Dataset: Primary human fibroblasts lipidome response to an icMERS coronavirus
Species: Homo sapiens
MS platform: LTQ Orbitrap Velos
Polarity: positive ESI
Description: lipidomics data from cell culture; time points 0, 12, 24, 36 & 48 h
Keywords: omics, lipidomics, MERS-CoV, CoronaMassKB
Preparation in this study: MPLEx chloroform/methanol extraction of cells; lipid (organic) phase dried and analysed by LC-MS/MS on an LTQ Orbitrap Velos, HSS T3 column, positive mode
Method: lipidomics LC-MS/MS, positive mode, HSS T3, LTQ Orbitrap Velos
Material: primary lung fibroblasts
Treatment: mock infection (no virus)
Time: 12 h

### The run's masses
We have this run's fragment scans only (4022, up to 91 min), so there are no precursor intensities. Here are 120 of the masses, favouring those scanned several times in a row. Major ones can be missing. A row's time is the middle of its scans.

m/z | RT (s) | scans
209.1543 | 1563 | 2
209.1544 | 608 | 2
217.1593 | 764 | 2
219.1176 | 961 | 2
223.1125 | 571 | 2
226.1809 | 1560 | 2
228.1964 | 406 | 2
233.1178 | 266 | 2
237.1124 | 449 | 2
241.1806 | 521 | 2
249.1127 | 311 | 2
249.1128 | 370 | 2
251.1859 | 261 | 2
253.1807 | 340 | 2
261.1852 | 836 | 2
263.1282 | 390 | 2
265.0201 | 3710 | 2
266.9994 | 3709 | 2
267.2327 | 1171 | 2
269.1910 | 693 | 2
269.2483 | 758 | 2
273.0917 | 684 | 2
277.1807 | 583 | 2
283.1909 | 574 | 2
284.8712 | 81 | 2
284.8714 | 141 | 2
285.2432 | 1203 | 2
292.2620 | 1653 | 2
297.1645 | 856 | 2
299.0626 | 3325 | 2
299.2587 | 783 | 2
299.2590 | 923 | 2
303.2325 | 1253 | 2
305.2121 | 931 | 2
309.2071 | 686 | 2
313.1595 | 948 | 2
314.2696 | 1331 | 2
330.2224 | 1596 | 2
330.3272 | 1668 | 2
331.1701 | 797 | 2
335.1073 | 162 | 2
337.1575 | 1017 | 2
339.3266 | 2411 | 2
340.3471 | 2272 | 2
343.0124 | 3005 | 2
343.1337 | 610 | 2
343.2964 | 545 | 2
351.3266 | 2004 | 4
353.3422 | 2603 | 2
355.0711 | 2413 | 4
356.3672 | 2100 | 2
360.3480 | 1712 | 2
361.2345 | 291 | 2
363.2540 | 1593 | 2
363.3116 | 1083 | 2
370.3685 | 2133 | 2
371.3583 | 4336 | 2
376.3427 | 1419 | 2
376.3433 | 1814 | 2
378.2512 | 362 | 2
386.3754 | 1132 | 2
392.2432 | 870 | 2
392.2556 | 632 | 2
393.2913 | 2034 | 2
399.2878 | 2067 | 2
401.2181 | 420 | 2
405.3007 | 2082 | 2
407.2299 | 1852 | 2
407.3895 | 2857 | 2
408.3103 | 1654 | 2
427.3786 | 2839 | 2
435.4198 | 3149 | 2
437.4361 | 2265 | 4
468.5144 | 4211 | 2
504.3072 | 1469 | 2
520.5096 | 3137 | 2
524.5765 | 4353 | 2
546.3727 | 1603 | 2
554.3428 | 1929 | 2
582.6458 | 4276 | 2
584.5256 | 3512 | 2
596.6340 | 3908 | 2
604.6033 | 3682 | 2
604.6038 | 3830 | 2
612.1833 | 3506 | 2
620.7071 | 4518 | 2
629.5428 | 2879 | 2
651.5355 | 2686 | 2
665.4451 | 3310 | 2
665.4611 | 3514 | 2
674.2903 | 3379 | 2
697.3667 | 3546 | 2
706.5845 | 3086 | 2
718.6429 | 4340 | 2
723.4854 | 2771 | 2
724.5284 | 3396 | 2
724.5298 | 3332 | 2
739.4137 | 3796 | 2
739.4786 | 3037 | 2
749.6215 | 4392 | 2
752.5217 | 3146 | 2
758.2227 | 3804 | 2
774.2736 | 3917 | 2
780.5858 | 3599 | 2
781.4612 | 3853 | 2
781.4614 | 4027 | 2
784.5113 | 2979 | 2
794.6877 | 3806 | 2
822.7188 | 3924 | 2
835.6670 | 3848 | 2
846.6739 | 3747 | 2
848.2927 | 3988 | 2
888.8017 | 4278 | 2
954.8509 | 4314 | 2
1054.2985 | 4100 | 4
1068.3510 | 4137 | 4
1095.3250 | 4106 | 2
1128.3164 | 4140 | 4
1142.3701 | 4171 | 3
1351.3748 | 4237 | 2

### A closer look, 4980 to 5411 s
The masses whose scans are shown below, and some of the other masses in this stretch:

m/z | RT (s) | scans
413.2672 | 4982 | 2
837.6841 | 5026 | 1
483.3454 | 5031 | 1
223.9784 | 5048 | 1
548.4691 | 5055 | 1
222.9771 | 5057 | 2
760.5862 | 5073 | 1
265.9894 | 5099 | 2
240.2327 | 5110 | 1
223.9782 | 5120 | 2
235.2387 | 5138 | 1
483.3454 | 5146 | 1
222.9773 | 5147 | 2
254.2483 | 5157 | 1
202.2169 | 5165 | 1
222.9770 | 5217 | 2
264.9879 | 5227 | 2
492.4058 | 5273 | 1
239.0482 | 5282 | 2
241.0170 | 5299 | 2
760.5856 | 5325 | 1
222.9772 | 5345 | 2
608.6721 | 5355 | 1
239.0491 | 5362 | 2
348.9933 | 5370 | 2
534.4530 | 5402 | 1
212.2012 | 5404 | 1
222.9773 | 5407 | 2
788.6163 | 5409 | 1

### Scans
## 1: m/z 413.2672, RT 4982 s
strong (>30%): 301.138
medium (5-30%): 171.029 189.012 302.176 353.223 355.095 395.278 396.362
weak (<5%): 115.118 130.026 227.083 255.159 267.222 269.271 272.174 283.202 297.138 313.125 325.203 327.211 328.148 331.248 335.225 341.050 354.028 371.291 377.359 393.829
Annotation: Best ion formula, uncertain: C24H38NaO4+. Some main peaks are unassigned, so the spectrum may be mixed.

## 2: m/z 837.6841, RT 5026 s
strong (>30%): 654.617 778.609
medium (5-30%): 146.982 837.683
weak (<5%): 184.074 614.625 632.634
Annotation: Likely the lipid SM 42:1;O2 (C47H95N2O6P, [M+Na]+).
Fragment ions: 837.683: precursor; 778.609: C44H86NNaO6P+ (C3H9N lost); 146.982: C2H5NaO4P+

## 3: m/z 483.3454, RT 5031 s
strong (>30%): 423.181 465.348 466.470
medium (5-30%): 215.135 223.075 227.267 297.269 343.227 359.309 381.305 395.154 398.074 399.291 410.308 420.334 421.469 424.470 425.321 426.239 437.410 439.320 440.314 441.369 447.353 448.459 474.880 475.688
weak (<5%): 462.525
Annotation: Best ion formula, uncertain: C29H48NaO4+. Another ion of the same compound would help confirm this. Some main peaks are unassigned, so the spectrum may be mixed.

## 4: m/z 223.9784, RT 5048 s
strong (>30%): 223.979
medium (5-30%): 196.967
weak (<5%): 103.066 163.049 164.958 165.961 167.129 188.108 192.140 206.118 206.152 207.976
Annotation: Reads as inorganic or metal-containing ion.

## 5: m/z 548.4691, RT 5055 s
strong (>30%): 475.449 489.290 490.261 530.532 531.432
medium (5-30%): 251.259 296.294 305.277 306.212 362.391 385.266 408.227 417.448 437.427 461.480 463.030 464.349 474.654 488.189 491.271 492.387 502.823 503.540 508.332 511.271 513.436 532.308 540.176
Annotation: Best ion formula, uncertain: C34H62NO4+. Some main peaks are unassigned, so the spectrum may be mixed.

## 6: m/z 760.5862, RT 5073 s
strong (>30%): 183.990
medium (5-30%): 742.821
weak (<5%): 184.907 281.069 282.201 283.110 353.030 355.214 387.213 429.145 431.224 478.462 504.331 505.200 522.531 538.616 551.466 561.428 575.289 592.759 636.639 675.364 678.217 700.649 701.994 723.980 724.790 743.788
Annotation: Best ion formula, uncertain: C42H83NO8P+. A better scan would help confirm this. Some main peaks are unassigned, so the spectrum may be mixed.

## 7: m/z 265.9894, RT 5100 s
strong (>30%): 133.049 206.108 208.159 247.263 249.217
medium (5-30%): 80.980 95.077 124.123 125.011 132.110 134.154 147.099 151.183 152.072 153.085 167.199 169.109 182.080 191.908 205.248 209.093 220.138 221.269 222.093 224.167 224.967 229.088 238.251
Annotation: Reads as inorganic or metal-containing ion. A better scan would help confirm this.

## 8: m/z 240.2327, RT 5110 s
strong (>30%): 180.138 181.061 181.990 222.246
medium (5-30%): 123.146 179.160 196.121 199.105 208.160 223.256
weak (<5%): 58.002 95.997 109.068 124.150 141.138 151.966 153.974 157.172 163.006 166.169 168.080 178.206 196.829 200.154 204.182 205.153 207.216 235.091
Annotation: Best ion formula, uncertain: C15H30NO+. Some main peaks are unassigned, so the spectrum may be mixed.

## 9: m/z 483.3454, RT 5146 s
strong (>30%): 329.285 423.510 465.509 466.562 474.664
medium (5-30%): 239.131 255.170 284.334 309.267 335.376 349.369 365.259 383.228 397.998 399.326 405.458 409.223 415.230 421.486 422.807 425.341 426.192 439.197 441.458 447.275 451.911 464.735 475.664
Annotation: Best ion formula, uncertain: C29H48NaO4+. Another ion of the same compound would help confirm this. Some main peaks are unassigned, so the spectrum may be mixed.

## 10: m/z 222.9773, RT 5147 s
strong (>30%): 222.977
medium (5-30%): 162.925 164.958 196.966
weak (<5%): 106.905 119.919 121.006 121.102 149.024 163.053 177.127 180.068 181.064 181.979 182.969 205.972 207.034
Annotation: Reads as inorganic or metal-containing ion.

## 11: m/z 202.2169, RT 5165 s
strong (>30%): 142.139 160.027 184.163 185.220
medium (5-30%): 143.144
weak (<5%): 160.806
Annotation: Best ion formula, uncertain: C12H28NO+. Some main peaks are unassigned, so the spectrum may be mixed.

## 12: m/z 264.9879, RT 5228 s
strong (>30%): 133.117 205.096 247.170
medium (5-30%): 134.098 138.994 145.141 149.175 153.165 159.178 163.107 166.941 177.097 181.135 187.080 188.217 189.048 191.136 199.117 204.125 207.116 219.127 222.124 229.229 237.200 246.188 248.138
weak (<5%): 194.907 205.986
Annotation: Not annotated.

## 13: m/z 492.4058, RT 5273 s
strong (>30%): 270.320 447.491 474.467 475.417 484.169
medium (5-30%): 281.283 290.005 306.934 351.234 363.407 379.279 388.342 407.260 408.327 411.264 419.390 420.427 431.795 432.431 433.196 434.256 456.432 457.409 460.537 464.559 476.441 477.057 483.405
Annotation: Best ion formula, uncertain: C30H54NO4+. Some main peaks are unassigned, so the spectrum may be mixed.

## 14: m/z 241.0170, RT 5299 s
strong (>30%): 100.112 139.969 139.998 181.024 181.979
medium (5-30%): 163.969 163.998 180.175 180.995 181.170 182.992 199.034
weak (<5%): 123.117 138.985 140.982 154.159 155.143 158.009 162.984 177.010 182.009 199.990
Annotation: Probably not a sample metabolite as such: calcium adduct ion, CaC4H13N2O5S+.

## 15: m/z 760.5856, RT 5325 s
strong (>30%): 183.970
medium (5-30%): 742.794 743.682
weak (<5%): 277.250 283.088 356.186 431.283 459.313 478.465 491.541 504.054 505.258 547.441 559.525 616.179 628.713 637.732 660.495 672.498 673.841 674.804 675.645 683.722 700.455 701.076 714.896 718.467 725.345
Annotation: Composition C42H83NO8P+; not identified further. A better scan would help confirm this. Some main peaks are unassigned, so the spectrum may be mixed.

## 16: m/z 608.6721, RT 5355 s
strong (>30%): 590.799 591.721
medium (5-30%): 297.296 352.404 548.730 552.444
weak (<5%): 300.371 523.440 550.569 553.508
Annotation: Reads as inorganic or metal-containing ion.

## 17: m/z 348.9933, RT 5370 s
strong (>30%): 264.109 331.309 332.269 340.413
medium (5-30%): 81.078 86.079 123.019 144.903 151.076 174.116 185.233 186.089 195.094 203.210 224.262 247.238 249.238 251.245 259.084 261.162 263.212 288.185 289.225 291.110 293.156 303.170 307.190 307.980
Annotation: Fragments with one fitting formula: 123.019 C5H3N2O2+.

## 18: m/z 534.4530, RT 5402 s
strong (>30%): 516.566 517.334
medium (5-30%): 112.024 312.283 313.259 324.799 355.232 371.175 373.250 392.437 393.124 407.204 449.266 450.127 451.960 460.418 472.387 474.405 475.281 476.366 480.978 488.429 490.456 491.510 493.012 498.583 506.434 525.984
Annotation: Best ion formula, uncertain: C33H60NO4+.

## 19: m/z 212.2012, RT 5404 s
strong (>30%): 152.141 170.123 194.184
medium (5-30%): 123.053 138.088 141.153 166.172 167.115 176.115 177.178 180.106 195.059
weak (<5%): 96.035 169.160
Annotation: Best ion formula, uncertain: C13H26NO+. Some main peaks are unassigned, so the spectrum may be mixed.

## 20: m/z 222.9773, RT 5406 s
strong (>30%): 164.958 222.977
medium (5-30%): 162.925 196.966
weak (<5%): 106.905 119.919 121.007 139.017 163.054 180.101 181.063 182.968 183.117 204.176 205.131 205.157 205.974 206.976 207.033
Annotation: Reads as inorganic or metal-containing ion.

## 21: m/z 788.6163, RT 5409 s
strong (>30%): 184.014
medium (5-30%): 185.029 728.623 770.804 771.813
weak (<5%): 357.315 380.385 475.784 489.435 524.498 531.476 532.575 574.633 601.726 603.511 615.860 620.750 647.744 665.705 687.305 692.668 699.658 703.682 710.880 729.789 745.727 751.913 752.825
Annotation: Best ion formula, uncertain: C44H87NO8P+.

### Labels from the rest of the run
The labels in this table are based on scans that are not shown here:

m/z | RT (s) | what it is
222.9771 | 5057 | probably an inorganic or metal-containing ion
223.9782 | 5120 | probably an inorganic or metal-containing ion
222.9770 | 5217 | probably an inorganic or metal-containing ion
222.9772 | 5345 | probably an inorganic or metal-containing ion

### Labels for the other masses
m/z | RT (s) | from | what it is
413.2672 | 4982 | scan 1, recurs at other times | tentatively C24H38NaO4+ (the spectrum may be mixed) (perhaps background, or a peak's tail)
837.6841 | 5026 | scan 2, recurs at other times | likely SM 42:1;O2, C47H95N2O6P [M+Na]+ (perhaps background, or a peak's tail)
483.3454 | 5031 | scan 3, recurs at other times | tentatively C29H48NaO4+ (the spectrum may be mixed) (perhaps background, or a peak's tail)
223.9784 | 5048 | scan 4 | probably an inorganic or metal-containing ion
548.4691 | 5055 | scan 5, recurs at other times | tentatively C34H62NO4+ (the spectrum may be mixed) (perhaps background, or a peak's tail)
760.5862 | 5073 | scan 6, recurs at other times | tentatively C42H83NO8P+ (the spectrum may be mixed) (perhaps background, or a peak's tail)
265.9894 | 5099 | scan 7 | probably an inorganic or metal-containing ion
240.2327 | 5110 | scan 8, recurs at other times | tentatively C15H30NO+ (the spectrum may be mixed) (perhaps background, or a peak's tail)
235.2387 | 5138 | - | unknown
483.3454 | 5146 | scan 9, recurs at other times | tentatively C29H48NaO4+ (the spectrum may be mixed) (perhaps background, or a peak's tail)
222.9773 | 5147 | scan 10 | probably an inorganic or metal-containing ion
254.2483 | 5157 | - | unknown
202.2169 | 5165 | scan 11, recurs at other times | tentatively C12H28NO+ (the spectrum may be mixed) (perhaps background, or a peak's tail)
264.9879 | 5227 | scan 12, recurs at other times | unknown (perhaps background, or a peak's tail)
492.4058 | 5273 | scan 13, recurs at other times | tentatively C30H54NO4+ (the spectrum may be mixed) (perhaps background, or a peak's tail)
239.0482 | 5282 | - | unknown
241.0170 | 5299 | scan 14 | probably a calcium adduct ion
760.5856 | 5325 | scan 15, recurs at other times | probably C42H83NO8P+ (the spectrum may be mixed) (perhaps background, or a peak's tail)
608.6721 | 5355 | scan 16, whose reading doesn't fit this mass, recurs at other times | unknown (perhaps background, or a peak's tail)
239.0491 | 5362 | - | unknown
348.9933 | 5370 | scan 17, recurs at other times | unknown (perhaps background, or a peak's tail)
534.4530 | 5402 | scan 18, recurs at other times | tentatively C33H60NO4+ (perhaps background, or a peak's tail)
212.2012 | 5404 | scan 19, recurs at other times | tentatively C13H26NO+ (the spectrum may be mixed) (perhaps background, or a peak's tail)
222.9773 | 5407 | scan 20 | probably an inorganic or metal-containing ion
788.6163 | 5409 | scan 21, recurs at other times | tentatively C44H87NO8P+ (perhaps background, or a peak's tail)